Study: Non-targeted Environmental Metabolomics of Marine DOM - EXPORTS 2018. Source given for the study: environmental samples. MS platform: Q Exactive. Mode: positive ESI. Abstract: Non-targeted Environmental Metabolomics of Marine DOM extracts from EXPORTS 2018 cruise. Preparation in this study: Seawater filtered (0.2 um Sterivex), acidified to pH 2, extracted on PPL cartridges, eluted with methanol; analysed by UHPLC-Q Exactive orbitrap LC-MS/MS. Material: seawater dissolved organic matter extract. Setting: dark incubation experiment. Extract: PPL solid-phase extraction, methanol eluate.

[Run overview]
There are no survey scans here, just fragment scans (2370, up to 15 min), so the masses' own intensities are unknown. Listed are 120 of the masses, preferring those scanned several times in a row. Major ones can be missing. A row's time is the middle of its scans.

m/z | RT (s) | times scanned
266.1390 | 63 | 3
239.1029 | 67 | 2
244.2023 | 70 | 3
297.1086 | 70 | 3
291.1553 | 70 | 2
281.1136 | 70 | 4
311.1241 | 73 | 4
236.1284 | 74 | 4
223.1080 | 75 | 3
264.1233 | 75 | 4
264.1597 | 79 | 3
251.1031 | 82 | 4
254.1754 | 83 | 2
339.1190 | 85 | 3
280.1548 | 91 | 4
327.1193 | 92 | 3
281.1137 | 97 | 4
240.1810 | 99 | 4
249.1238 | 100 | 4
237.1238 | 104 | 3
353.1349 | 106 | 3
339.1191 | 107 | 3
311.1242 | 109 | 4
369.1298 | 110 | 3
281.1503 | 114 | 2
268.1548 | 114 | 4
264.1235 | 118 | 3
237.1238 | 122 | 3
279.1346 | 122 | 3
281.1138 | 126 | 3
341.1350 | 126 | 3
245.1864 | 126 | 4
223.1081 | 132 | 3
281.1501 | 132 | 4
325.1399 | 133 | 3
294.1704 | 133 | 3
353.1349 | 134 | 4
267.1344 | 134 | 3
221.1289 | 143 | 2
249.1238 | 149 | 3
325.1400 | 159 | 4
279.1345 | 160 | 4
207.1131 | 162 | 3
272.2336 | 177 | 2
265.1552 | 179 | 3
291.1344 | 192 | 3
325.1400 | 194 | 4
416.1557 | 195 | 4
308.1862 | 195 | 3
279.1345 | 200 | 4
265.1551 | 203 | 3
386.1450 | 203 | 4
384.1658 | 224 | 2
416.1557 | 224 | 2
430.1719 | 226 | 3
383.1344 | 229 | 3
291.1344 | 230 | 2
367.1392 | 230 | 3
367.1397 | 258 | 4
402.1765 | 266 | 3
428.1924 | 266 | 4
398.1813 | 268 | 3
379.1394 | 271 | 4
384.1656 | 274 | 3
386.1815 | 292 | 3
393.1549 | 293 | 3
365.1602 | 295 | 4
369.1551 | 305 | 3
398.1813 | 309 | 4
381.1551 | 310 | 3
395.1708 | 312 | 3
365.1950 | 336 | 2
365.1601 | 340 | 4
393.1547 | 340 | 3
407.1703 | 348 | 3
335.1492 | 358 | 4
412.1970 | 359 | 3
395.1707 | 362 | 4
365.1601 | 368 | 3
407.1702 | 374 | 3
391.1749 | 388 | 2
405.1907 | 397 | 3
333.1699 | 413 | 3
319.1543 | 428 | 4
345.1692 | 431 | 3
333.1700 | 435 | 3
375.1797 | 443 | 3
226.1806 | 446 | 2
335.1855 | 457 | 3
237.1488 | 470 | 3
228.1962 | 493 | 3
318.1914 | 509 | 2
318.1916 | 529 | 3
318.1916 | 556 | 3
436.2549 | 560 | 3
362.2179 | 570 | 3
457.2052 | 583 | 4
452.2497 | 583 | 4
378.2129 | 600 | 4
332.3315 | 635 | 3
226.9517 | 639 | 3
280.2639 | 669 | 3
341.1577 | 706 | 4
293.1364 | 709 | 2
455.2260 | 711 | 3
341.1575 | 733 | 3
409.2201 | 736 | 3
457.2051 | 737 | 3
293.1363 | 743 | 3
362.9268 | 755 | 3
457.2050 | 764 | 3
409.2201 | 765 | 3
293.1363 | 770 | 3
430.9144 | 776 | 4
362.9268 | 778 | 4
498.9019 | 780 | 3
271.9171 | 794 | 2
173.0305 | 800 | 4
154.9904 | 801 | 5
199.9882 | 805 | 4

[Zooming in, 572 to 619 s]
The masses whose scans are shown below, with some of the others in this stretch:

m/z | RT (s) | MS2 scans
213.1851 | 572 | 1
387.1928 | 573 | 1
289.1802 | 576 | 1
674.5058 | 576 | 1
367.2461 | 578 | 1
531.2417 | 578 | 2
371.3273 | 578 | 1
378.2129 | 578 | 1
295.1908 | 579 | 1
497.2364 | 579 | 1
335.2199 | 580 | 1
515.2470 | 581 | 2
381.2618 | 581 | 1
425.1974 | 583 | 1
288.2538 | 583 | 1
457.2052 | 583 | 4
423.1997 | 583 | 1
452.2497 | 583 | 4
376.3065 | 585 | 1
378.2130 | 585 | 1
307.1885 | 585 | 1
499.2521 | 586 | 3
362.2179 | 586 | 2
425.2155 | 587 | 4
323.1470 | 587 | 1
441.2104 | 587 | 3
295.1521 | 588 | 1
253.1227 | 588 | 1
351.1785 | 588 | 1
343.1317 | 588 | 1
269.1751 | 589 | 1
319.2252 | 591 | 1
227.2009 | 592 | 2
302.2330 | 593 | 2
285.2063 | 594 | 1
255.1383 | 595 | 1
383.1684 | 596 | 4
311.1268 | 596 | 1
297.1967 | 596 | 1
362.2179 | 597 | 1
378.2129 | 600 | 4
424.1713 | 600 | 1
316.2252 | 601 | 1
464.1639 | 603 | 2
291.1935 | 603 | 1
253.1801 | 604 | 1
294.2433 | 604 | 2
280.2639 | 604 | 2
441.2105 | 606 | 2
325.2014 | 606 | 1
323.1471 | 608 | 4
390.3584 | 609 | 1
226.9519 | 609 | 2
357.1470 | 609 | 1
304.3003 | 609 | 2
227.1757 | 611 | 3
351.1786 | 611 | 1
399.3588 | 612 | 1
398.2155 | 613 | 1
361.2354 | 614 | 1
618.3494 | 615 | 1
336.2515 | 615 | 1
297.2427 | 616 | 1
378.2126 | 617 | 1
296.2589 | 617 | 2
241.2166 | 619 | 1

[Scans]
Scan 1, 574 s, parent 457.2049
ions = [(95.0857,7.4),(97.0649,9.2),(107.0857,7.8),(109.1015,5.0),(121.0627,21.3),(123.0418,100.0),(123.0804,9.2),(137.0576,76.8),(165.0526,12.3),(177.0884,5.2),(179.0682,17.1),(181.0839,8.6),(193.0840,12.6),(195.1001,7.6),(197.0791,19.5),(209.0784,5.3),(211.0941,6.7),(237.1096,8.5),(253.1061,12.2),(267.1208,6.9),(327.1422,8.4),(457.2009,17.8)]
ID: Ion C20H34NaO10+, likely [M+Na]+ of C20H34O10; structure open. Estimated probability 0.88.
Fragment ions: 95.0857 C7H11+; 97.0649 C6H9O+; 107.0857 C8H11+; 109.1015 C8H13+; 121.0627 C6H10NaO+; 123.0418 C5H8NaO2+; 137.0576 C6H10NaO2+; 165.0526 C7H10NaO3+; 177.0884 C9H14NaO2+; 179.0682 C8H12NaO3+; 181.0839 C8H14NaO3+; 193.0840 C9H14NaO3+; 195.1001 C9H16NaO3+; 197.0791 C8H14NaO4+; 209.0784 C9H14NaO4+; 211.0941 C9H16NaO4+; 237.1096 C11H18NaO4+; 267.1208 C12H20NaO5+ (loss of C8H14O5); 327.1422 C14H24NaO7+ (loss of C6H10O3); 457.2009 precursor

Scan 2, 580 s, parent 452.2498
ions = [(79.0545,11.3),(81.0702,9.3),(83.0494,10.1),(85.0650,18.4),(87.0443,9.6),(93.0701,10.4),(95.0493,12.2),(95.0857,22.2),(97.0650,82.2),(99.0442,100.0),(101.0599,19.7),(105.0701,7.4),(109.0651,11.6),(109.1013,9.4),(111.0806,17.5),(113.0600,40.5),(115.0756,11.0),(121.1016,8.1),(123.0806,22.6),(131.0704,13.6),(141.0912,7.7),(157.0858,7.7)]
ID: Elutes with scan 1, and together they fit one molecule, C20H34O10, as [M+Na]+ there and [M+NH4]+ here. The ion is then C20H38NO10+.
Fragment ions: 79.0545 C6H7+; 81.0702 C6H9+; 83.0494 C5H7O+; 85.0650 C5H9O+; 87.0443 C4H7O2+; 93.0701 C7H9+; 95.0493 C6H7O+; 95.0857 C7H11+; 97.0650 C6H9O+; 99.0442 C5H7O2+; 101.0599 C5H9O2+; 105.0701 C8H9+; 109.0651 C7H9O+; 109.1013 C8H13+; 111.0806 C7H11O+; 113.0600 C6H9O2+; 115.0756 C6H11O2+; 121.1016 C9H13+; 131.0704 C6H11O3+; 141.0912 C8H13O2+; 157.0858 C8H13O3+

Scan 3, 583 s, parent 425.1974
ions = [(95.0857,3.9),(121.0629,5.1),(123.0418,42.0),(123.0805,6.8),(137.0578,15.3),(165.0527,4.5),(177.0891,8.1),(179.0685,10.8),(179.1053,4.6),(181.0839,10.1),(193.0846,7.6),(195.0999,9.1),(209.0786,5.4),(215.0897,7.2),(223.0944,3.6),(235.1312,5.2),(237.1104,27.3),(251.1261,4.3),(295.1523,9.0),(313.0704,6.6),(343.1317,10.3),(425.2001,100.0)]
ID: By mass alone: 95.0857 C7H11+. No formula scored well. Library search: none.

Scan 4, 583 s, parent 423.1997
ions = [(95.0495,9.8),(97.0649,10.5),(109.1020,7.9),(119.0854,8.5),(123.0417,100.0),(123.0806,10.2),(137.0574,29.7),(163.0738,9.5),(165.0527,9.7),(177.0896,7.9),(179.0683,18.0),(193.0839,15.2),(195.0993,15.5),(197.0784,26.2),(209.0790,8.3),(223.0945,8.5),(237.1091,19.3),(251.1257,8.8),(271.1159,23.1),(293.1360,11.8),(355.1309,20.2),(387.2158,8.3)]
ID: By mass alone: 119.0854 C9H11+, 97.0649 C6H9O+, 95.0495 C6H7O+. Candidate ion formulas, none certain: C20H32NaO8+ 0.19. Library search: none.

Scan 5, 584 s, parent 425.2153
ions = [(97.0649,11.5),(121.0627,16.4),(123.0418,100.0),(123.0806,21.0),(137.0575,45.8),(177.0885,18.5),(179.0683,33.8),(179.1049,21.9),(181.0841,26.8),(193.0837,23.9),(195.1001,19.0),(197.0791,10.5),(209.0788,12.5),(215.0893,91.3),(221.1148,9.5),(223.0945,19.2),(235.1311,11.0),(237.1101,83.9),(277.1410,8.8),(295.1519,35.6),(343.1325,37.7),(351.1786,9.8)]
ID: Ion C20H34NaO8+, likely [M+Na]+ of C20H34O8; structure open. Estimated probability 0.88.
Fragment ions: 97.0649 C6H9O+; 121.0627 C6H10NaO+; 123.0418 C5H8NaO2+; 137.0575 C6H10NaO2+; 177.0885 C9H14NaO2+; 179.0683 C8H12NaO3+; 179.1049 C9H16NaO2+; 181.0841 C8H14NaO3+; 193.0837 C9H14NaO3+; 195.1001 C9H16NaO3+; 197.0791 C8H14NaO4+; 209.0788 C9H14NaO4+; 215.0893 C8H16NaO5+; 221.1148 C11H18NaO3+; 223.0945 C10H16NaO4+; 235.1311 C12H20NaO3+ (loss of C8H14O5); 237.1101 C11H18NaO4+ (loss of C9H16O4); 277.1410 C14H22NaO4+ (loss of C6H12O4); 295.1519 C14H24NaO5+ (loss of C6H10O3); 351.1786 C17H28NaO6+ (loss of C3H6O2)

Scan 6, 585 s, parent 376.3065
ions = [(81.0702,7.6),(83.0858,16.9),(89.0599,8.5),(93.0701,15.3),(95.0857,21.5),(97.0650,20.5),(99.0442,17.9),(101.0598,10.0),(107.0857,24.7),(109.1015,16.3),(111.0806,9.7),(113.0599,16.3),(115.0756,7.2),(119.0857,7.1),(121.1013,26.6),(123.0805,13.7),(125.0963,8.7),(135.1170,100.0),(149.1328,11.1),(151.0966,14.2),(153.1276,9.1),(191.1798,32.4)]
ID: Ion C20H42NO5+, likely [M+NH4]+ of C20H38O5; structure open. Estimated probability 0.86.
Fragment ions: 81.0702 C6H9+; 83.0858 C6H11+; 93.0701 C7H9+; 95.0857 C7H11+; 97.0650 C6H9O+; 99.0442 C5H7O2+; 101.0598 C5H9O2+; 107.0857 C8H11+; 109.1015 C8H13+; 111.0806 C7H11O+; 113.0599 C6H9O2+; 115.0756 C6H11O2+; 119.0857 C9H11+; 121.1013 C9H13+; 125.0963 C8H13O+; 135.1170 C10H15+; 149.1328 C11H17+; 151.0966 C6H15O4+; 153.1276 C10H17O+; 191.1798 C14H23+

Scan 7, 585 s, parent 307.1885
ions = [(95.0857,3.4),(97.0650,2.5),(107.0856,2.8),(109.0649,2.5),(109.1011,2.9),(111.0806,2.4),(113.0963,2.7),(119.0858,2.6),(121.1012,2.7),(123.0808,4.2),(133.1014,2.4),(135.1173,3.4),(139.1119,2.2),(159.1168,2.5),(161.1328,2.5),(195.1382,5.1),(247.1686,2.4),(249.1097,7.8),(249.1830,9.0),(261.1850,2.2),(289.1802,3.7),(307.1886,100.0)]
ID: Ion C16H28NaO4+, likely [M+Na]+ of C16H28O4; structure open. Estimated probability 0.79.
Fragment ions: 95.0857 C7H11+; 97.0650 C6H9O+; 107.0856 C8H11+; 109.0649 C7H9O+ (loss of C9H19NaO3); 109.1011 C8H13+ (loss of C8H15NaO4); 111.0806 C7H11O+ (loss of C9H17NaO3); 113.0963 C7H13O+ (loss of C9H15NaO3); 119.0858 C9H11+; 121.1012 C9H13+ (loss of C7H15NaO4); 133.1014 C10H13+; 135.1173 C10H15+ (loss of C6H13NaO4); 139.1119 C9H15O+ (loss of C7H13NaO3); 159.1168 C12H15+; 161.1328 C12H17+; 195.1382 C12H19O2+ (loss of C4H9NaO2); 247.1686 C16H23O2+; 249.1097 C12H18NaO4+ (loss of C4H10); 249.1830 C14H26NaO2+ (loss of C2H2O2); 307.1886 precursor

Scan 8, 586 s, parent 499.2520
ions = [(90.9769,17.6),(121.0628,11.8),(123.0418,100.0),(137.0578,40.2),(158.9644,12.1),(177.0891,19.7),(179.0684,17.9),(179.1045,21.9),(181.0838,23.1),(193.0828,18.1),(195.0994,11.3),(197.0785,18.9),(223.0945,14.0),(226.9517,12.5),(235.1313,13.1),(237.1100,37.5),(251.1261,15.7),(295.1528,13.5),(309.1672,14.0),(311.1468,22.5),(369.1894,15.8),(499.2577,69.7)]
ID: Candidate ion formulas, none certain: C23H40NaO10+ 0.29. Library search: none.

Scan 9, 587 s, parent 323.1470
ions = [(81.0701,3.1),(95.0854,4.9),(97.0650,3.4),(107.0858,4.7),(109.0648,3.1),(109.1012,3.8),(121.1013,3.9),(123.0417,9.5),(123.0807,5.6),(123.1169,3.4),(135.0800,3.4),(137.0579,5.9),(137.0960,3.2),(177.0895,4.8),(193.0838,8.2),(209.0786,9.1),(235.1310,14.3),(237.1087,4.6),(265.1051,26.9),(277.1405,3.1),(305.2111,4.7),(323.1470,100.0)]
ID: Ion C15H24NaO6+, likely [M+Na]+ of C15H24O6; structure open. Estimated probability 0.84.
Fragment ions: 81.0701 C6H9+; 95.0854 C7H11+; 97.0650 C6H9O+; 107.0858 C8H11+; 109.0648 C7H9O+; 109.1012 C8H13+; 121.1013 C9H13+; 123.0417 C5H8NaO2+; 123.1169 C9H15+; 135.0800 C9H11O+ (loss of C6H13NaO5); 137.0579 C6H10NaO2+ (loss of C9H14O4); 137.0960 C9H13O+ (loss of C6H11NaO5); 177.0895 C9H14NaO2+ (loss of C6H10O4); 193.0838 C9H14NaO3+ (loss of C6H10O3); 209.0786 C9H14NaO4+ (loss of C6H10O2); 235.1310 C12H20NaO3+ (loss of C3H4O3); 265.1051 C12H18NaO5+ (loss of C3H6O); 277.1405 C14H22NaO4+ (loss of CH2O2); 323.1470 precursor

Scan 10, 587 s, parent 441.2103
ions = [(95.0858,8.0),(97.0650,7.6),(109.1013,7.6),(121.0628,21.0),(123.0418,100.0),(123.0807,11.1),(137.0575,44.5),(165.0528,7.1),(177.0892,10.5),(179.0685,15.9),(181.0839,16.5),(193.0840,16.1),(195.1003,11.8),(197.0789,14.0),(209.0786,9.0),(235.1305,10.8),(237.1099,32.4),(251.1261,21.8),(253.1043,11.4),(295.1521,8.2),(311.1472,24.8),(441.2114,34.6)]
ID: Ion C20H34NaO9+, likely [M+Na]+ of C20H34O9; structure open. Estimated probability 0.86.
Fragment ions: 95.0858 C7H11+; 97.0650 C6H9O+; 109.1013 C8H13+; 121.0628 C6H10NaO+; 123.0418 C5H8NaO2+; 137.0575 C6H10NaO2+; 165.0528 C7H10NaO3+; 177.0892 C9H14NaO2+; 179.0685 C8H12NaO3+; 181.0839 C8H14NaO3+; 193.0840 C9H14NaO3+; 195.1003 C9H16NaO3+; 197.0789 C8H14NaO4+; 209.0786 C9H14NaO4+; 235.1305 C12H20NaO3+; 237.1099 C11H18NaO4+; 251.1261 C12H20NaO4+ (loss of C8H14O5); 253.1043 C11H18NaO5+ (loss of C9H16O4); 295.1521 C14H24NaO5+ (loss of C6H10O4); 311.1472 C14H24NaO6+ (loss of C6H10O3); 441.2114 precursor

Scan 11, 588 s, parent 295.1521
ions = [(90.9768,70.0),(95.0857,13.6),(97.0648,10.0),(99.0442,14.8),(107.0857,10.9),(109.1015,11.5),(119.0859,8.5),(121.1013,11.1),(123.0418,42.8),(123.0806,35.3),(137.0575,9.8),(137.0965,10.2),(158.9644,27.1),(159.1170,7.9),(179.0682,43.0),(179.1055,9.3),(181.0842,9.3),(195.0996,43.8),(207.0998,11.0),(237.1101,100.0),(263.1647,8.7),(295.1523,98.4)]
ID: Ion formula probably C14H24NaO5+. Estimated probability 0.58.
Fragment ions: 95.0857 C7H11+; 97.0648 C6H9O+ (loss of C8H15NaO4); 99.0442 C5H7O2+ (loss of C9H17NaO3); 107.0857 C8H11+ (loss of C6H13NaO5); 109.1015 C8H13+ (loss of C6H11NaO5); 119.0859 C9H11+; 121.1013 C9H13+ (loss of C5H11NaO5); 123.0418 C5H8NaO2+ (loss of C9H16O3); 137.0575 C6H10NaO2+ (loss of C8H14O3); 137.0965 C9H13O+ (loss of C5H11NaO4); 159.1170 C12H15+; 179.0682 C8H12NaO3+ (loss of C6H12O2); 179.1055 C9H16NaO2+ (loss of C5H8O3); 181.0842 C8H14NaO3+ (loss of C6H10O2); 195.0996 C9H16NaO3+ (loss of C5H8O2); 207.0998 C10H16NaO3+ (loss of C4H8O2); 237.1101 C11H18NaO4+ (loss of C3H6O); 295.1523 precursor

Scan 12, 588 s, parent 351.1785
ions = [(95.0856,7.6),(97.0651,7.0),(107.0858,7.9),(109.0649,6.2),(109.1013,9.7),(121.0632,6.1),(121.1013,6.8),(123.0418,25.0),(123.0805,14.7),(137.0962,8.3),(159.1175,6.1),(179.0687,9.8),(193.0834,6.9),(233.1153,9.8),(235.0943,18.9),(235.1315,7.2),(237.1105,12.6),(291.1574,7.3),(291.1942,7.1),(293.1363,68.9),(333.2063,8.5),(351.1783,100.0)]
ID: Ion C17H28NaO6+, likely [M+Na]+ of C17H28O6; structure open. This scan alone may not settle the call. Estimated probability 0.82.
Fragment ions: 95.0856 C7H11+; 97.0651 C6H9O+; 107.0858 C8H11+; 109.0649 C7H9O+; 109.1013 C8H13+; 121.0632 C6H10NaO+; 121.1013 C9H13+; 123.0418 C5H8NaO2+; 137.0962 C9H13O+; 159.1175 C12H15+; 179.0687 C8H12NaO3+ (loss of C9H16O3); 193.0834 C9H14NaO3+ (loss of C8H14O3); 233.1153 C12H18NaO3+ (loss of C5H10O3); 235.0943 C11H16NaO4+ (loss of C6H12O2); 235.1315 C12H20NaO3+ (loss of C5H8O3); 237.1105 C11H18NaO4+ (loss of C6H10O2); 291.1574 C15H24NaO4+ (loss of C2H4O2); 293.1363 C14H22NaO5+ (loss of C3H6O); 351.1783 precursor

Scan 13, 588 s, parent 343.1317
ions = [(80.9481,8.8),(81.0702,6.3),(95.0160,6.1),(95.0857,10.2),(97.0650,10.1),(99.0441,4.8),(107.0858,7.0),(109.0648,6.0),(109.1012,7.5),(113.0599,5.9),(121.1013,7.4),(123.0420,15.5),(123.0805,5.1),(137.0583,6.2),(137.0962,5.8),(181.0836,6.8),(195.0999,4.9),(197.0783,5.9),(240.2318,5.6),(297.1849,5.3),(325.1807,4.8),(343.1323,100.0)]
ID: By mass alone: 137.0962 C9H13O+, 121.1013 C9H13+, 113.0599 C6H9O2+, 109.1012 C8H13+, 109.0648 C7H9O+, 107.0858 C8H11+, 99.0441 C5H7O2+, 97.0650 C6H9O+, 95.0857 C7H11+, 81.0702 C6H9+. No formula scored well. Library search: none.

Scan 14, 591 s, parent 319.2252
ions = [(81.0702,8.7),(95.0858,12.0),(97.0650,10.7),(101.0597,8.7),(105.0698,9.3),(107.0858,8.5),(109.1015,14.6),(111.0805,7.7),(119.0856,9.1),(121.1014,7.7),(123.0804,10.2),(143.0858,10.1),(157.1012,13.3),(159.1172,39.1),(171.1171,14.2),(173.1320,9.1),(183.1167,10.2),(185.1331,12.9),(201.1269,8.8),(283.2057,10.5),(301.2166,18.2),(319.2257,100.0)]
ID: Ion formula probably C18H32NaO3+. This ion alone may not settle the call. Estimated probability 0.81.
Fragment ions: 81.0702 C6H9+; 95.0858 C7H11+; 97.0650 C6H9O+; 101.0597 C5H9O2+; 105.0698 C8H9+; 107.0858 C8H11+; 109.1015 C8H13+; 111.0805 C7H11O+; 119.0856 C9H11+; 121.1014 C9H13+ (loss of C9H19NaO3); 143.0858 C11H11+; 157.1012 C12H13+; 159.1172 C12H15+; 171.1171 C13H15+; 173.1320 C13H17+; 319.2257 precursor

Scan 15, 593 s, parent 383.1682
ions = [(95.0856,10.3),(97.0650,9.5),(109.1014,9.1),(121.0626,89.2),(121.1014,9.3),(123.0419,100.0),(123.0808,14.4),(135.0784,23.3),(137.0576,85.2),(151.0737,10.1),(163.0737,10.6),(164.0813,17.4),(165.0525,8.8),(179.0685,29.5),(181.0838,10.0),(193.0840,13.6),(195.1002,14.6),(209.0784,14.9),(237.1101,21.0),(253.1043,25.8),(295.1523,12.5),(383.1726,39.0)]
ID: Ion C17H28NaO8+, likely [M+Na]+ of C17H28O8; structure open. Estimated probability 0.80.
Fragment ions: 95.0856 C7H11+; 97.0650 C6H9O+; 109.1014 C8H13+; 121.0626 C6H10NaO+; 121.1014 C9H13+; 123.0419 C5H8NaO2+; 135.0784 C7H12NaO+; 137.0576 C6H10NaO2+; 151.0737 C7H12NaO2+; 163.0737 C8H12NaO2+; 165.0525 C7H10NaO3+; 179.0685 C8H12NaO3+; 181.0838 C8H14NaO3+; 193.0840 C9H14NaO3+ (loss of C8H14O5); 195.1002 C9H16NaO3+ (loss of C8H12O5); 209.0784 C9H14NaO4+ (loss of C8H14O4); 237.1101 C11H18NaO4+ (loss of C6H10O4); 253.1043 C11H18NaO5+ (loss of C6H10O3); 295.1523 C14H24NaO5+ (loss of C3H4O3); 383.1726 precursor

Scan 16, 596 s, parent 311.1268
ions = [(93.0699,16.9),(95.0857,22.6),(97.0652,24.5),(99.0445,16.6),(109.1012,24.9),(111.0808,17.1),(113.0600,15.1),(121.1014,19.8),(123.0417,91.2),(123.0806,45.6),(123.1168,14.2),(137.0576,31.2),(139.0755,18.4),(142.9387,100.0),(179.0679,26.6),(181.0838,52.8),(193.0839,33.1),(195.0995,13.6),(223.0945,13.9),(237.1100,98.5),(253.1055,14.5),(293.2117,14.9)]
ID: By mass alone: 139.0755 C8H11O2+, 123.1168 C9H15+, 121.1014 C9H13+, 113.0600 C6H9O2+, 111.0808 C7H11O+, 109.1012 C8H13+, 99.0445 C5H7O2+, 97.0652 C6H9O+, 95.0857 C7H11+, 93.0699 C7H9+. No formula scored well. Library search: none.

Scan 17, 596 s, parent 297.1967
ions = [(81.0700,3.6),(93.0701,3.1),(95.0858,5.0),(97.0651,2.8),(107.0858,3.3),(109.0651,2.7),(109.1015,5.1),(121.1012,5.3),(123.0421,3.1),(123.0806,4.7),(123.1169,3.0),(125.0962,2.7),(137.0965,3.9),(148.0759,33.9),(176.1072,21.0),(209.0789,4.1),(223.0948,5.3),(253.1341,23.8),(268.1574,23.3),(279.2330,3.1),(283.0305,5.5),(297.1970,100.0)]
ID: Ion C19H25N2O+, likely [M+H]+ of C19H24N2O; structure open. Estimated probability 0.82. Class: Benzene and substituted derivatives.
Possible structures for C19H24N2O [M+H]+ (probability): [4-(diethylamino)phenyl]-[4-(ethylamino)phenyl]methanone, CCNc1ccc(C(=O)c2ccc(N(CC)CC)cc2)cc1: 5%; [4-(diethylamino)phenyl]-[4-(dimethylamino)phenyl]methanone, CCN(CC)c1ccc(C(=O)c2ccc(N(C)C)cc2)cc1: 5%; not listed: 90%
Fragment ions: 81.0700 C6H9+; 93.0701 C7H9+; 95.0858 C7H11+; 97.0651 C6H9O+; 107.0858 C8H11+ (loss of C11H14N2O); 109.0651 C7H9O+ (loss of C12H16N2); 109.1015 C8H13+ (loss of C11H12N2O); 121.1012 C9H13+ (loss of C10H12N2O); 123.1169 C9H15+ (loss of C10H10N2O); 125.0962 C8H13O+ (loss of C11H12N2); 137.0965 C9H13O+ (loss of C10H12N2); 148.0759 C9H10NO+ (loss of C10H15N); 176.1072 C11H14NO+ (loss of C8H11N); 253.1341 C16H17N2O+ (loss of C3H8); 268.1574 C17H20N2O+•; 297.1970 precursor

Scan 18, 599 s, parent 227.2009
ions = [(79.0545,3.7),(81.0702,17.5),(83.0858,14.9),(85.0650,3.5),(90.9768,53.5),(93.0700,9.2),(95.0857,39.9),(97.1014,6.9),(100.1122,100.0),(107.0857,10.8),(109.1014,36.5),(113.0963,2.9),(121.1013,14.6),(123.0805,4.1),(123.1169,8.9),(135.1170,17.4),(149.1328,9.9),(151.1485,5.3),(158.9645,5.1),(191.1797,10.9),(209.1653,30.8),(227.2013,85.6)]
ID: Ion C14H27O2+, likely [M+H]+ of C14H26O2; structure open.

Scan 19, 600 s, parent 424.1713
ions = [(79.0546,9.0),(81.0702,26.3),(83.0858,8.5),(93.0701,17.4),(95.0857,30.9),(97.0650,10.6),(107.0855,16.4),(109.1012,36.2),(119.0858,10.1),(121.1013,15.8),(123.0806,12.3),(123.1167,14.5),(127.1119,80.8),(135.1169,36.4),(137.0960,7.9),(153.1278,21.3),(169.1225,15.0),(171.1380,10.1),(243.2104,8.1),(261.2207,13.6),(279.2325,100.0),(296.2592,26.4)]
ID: By mass alone: 171.1380 C10H19O2+, 169.1225 C10H17O2+, 153.1278 C10H17O+, 137.0960 C9H13O+, 135.1169 C10H15+, 127.1119 C8H15O+, 123.1167 C9H15+, 121.1013 C9H13+, 119.0858 C9H11+, 109.1012 C8H13+, 107.0855 C8H11+, 97.0650 C6H9O+, 95.0857 C7H11+, 93.0701 C7H9+, 83.0858 C6H11+, 81.0702 C6H9+, 79.0546 C6H7+. Candidate ion formulas, none certain: C21H31NO4PS+ 0.08. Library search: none.

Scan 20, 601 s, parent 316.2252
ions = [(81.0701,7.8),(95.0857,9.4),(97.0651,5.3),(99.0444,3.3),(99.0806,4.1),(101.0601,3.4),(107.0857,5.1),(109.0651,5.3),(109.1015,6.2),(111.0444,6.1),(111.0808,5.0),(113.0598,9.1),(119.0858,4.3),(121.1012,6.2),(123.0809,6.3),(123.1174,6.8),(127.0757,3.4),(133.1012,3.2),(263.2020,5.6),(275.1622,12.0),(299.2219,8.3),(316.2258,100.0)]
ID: Ion formula C18H31NNaO2+; adduct and structure open. This ion alone may not settle the call. Estimated probability 0.91.
Fragment ions: 81.0701 C6H9+; 95.0857 C7H11+; 97.0651 C6H9O+; 99.0444 C5H7O2+; 99.0806 C6H11O+; 101.0601 C5H9O2+; 107.0857 C8H11+; 109.0651 C7H9O+; 109.1015 C8H13+; 111.0444 C6H7O2+; 111.0808 C7H11O+; 113.0598 C6H9O2+; 119.0858 C9H11+ (loss of C9H20NNaO2); 121.1012 C9H13+ (loss of C9H18NNaO2); 123.1174 C9H15+ (loss of C9H16NNaO2); 127.0757 C7H11O2+ (loss of C11H20NNa); 133.1012 C10H13+ (loss of C8H18NNaO2); 299.2219 C18H30NNaO+•; 316.2258 precursor

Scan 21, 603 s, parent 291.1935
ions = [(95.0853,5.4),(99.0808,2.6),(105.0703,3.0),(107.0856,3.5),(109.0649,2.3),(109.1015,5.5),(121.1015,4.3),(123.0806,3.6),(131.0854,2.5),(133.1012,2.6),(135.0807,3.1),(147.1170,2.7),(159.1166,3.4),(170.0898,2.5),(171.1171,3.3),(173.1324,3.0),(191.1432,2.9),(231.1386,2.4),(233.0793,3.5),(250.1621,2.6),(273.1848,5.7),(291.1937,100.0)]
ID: Ion formula C16H28NaO3+; adduct and structure open. This ion alone may not settle the call. Estimated probability 0.92.
Fragment ions: 95.0853 C7H11+ (loss of C9H17NaO3); 99.0808 C6H11O+ (loss of C10H17NaO2); 105.0703 C8H9+; 107.0856 C8H11+ (loss of C8H17NaO3); 109.0649 C7H9O+ (loss of C9H19NaO2); 109.1015 C8H13+ (loss of C8H15NaO3); 121.1015 C9H13+ (loss of C7H15NaO3); 131.0854 C10H11+; 133.1012 C10H13+; 135.0807 C9H11O+; 147.1170 C11H15+; 159.1166 C12H15+; 171.1171 C13H15+; 173.1324 C13H17+; 191.1432 C13H19O+; 291.1937 precursor

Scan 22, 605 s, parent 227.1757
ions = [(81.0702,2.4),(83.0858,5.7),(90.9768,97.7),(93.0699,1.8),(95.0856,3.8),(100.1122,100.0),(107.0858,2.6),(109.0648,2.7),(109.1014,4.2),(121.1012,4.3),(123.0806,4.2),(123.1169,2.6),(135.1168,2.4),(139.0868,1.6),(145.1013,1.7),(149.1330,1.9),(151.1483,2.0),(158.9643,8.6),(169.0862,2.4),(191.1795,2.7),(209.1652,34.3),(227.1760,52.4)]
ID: [M+H]+ of C12H22N2O2; best candidate, uncertain: 1,8-diazacyclotetradecane-2,7-dione, O=C1CCCCC(=O)NCCCCCCN1. This scan alone may not settle the call. Estimated probability 0.59.
Possible structures for C12H22N2O2 [M+H]+ (probability): 1,8-diazacyclotetradecane-2,7-dione, O=C1CCCCC(=O)NCCCCCCN1: 59%; not listed: 41%
Fragment ions: 83.0858 C6H11+ (loss of C6H12N2O2); 100.1122 C6H14N+ (loss of C6H9NO2); 109.1014 C8H13+ (loss of C4H10N2O2); 121.1012 C9H13+ (loss of C3H10N2O2); 209.1652 C12H21N2O+ (loss of H2O); 227.1760 precursor

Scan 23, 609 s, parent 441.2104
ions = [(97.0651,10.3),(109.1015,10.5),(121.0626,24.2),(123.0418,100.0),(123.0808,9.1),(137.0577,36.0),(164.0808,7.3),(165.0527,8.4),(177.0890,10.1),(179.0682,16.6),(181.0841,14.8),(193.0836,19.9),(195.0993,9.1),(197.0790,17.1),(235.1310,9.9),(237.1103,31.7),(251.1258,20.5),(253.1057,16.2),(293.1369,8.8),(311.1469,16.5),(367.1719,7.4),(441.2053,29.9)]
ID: Ion C20H34NaO9+, likely [M+Na]+ of C20H34O9; structure open. Estimated probability 0.86.
Fragment ions: 97.0651 C6H9O+; 109.1015 C8H13+; 121.0626 C6H10NaO+; 123.0418 C5H8NaO2+; 137.0577 C6H10NaO2+; 165.0527 C7H10NaO3+; 177.0890 C9H14NaO2+; 179.0682 C8H12NaO3+; 181.0841 C8H14NaO3+; 193.0836 C9H14NaO3+; 195.0993 C9H16NaO3+; 197.0790 C8H14NaO4+; 235.1310 C12H20NaO3+; 237.1103 C11H18NaO4+; 251.1258 C12H20NaO4+ (loss of C8H14O5); 253.1057 C11H18NaO5+ (loss of C9H16O4); 293.1369 C14H22NaO5+ (loss of C6H12O4); 311.1469 C14H24NaO6+ (loss of C6H10O3); 441.2053 precursor

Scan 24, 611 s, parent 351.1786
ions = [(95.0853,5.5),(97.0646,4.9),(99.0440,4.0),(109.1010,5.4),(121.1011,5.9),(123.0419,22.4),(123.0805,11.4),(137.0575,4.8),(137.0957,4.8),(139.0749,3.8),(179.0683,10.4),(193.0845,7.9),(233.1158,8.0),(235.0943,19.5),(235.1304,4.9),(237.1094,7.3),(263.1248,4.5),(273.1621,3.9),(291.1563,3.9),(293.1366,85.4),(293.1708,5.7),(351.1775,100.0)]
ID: Ion C17H28NaO6+, likely [M+Na]+ of C17H28O6; structure open. Estimated probability 0.84.
Fragment ions: 95.0853 C7H11+; 97.0646 C6H9O+; 99.0440 C5H7O2+; 109.1010 C8H13+; 121.1011 C9H13+; 123.0419 C5H8NaO2+; 137.0575 C6H10NaO2+; 137.0957 C9H13O+; 139.0749 C8H11O2+; 179.0683 C8H12NaO3+ (loss of C9H16O3); 193.0845 C9H14NaO3+ (loss of C8H14O3); 233.1158 C12H18NaO3+ (loss of C5H10O3); 235.0943 C11H16NaO4+ (loss of C6H12O2); 235.1304 C12H20NaO3+ (loss of C5H8O3); 237.1094 C11H18NaO4+ (loss of C6H10O2); 263.1248 C13H20NaO4+ (loss of C4H8O2); 291.1563 C15H24NaO4+ (loss of C2H4O2); 293.1366 C14H22NaO5+ (loss of C3H6O); 351.1775 precursor

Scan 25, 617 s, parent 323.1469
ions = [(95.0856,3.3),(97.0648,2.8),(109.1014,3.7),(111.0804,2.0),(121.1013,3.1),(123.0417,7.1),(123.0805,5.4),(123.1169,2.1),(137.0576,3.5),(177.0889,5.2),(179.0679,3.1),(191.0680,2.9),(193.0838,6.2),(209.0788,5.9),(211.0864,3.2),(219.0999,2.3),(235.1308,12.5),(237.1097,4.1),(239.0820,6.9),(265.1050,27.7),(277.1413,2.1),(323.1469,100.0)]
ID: Ion C15H24NaO6+, likely [M+Na]+ of C15H24O6; structure open. Estimated probability 0.85.
Fragment ions: 95.0856 C7H11+; 97.0648 C6H9O+; 109.1014 C8H13+; 111.0804 C7H11O+; 121.1013 C9H13+; 123.0417 C5H8NaO2+; 123.1169 C9H15+; 137.0576 C6H10NaO2+ (loss of C9H14O4); 177.0889 C9H14NaO2+ (loss of C6H10O4); 179.0679 C8H12NaO3+ (loss of C7H12O3); 191.0680 C9H12NaO3+ (loss of C6H12O3); 193.0838 C9H14NaO3+ (loss of C6H10O3); 209.0788 C9H14NaO4+ (loss of C6H10O2); 219.0999 C11H16NaO3+ (loss of C4H8O3); 235.1308 C12H20NaO3+ (loss of C3H4O3); 237.1097 C11H18NaO4+ (loss of C4H6O2); 265.1050 C12H18NaO5+ (loss of C3H6O); 277.1413 C14H22NaO4+ (loss of CH2O2); 323.1469 precursor

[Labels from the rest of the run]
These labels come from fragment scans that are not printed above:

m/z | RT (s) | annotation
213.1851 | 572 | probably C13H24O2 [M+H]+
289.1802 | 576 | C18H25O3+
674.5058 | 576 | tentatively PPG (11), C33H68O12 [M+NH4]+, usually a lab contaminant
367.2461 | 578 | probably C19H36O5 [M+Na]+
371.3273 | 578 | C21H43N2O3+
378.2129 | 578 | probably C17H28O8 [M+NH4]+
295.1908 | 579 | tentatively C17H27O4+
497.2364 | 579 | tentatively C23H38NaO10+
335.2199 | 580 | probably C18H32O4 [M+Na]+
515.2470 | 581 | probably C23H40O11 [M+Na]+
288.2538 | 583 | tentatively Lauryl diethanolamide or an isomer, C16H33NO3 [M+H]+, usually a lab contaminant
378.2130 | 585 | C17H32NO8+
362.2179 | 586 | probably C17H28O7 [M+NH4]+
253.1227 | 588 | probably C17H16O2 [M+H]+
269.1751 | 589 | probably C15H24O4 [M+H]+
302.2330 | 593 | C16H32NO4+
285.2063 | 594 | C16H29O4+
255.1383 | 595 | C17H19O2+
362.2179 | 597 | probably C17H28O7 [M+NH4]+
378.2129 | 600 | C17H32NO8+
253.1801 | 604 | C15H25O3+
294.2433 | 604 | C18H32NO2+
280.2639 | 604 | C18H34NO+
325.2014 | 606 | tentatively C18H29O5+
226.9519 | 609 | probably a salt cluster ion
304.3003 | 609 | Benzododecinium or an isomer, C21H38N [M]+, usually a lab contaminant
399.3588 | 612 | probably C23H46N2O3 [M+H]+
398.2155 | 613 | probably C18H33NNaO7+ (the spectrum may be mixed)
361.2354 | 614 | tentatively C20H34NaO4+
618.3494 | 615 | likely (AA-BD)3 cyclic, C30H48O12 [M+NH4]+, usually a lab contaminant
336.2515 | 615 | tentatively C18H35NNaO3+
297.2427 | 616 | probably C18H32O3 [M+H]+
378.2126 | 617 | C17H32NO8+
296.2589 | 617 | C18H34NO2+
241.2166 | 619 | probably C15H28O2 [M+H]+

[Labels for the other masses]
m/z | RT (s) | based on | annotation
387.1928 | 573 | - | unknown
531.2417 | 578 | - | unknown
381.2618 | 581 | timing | probably [M+Na]+ of the molecule that gives 376.3065 (C20H38O5)
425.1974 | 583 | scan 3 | unknown
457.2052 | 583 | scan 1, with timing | probably [M+Na]+ of the molecule that gives 452.2497 (C20H34O10)
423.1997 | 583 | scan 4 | unknown
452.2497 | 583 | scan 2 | probably C20H34O10 [M+NH4]+
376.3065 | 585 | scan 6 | probably C20H38O5 [M+NH4]+
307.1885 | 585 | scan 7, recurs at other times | probably C16H28O4 [M+Na]+ (perhaps background, or a peak's tail)
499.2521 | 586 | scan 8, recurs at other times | unknown (perhaps background, or a peak's tail)
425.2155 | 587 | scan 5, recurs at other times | probably C20H34O8 [M+Na]+ (perhaps background, or a peak's tail)
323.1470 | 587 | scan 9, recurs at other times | probably C15H24O6 [M+Na]+ (perhaps background, or a peak's tail)
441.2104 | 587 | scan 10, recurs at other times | probably C20H34O9 [M+Na]+ (perhaps background, or a peak's tail)
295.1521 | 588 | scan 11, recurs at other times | tentatively C14H24NaO5+ (perhaps background, or a peak's tail)
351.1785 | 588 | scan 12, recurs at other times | probably C17H28O6 [M+Na]+ (perhaps background, or a peak's tail)
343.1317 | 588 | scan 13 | unknown
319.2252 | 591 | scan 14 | tentatively C18H32NaO3+
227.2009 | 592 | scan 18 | probably C14H26O2 [M+H]+
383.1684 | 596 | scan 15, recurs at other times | probably C17H28O8 [M+Na]+ (perhaps background, or a peak's tail)
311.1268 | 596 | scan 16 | unknown
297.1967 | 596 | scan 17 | probably C19H24N2O [M+H]+
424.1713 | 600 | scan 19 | unknown
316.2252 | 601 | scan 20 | probably C18H31NNaO2+
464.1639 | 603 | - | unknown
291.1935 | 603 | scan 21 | probably C16H28NaO3+
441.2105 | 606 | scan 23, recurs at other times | probably C20H34O9 [M+Na]+ (perhaps background, or a peak's tail)
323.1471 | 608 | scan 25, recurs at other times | probably C15H24O6 [M+Na]+ (perhaps background, or a peak's tail)
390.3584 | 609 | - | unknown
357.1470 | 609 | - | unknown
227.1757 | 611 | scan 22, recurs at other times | tentatively 1,8-diazacyclotetradecane-2,7-dione, C12H22N2O2 [M+H]+, usually a lab contaminant (perhaps background, or a peak's tail)
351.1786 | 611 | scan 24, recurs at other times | probably C17H28O6 [M+Na]+ (perhaps background, or a peak's tail)

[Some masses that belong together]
- At 583 s, 2 masses probably come from one molecule, C20H34O10: 452.2497 [M+NH4]+ and 457.2052 [M+Na]+.
- At 585 s, 2 masses probably come from one molecule, C20H38O5: 376.3065 [M+NH4]+ and 381.2618 [M+Na]+.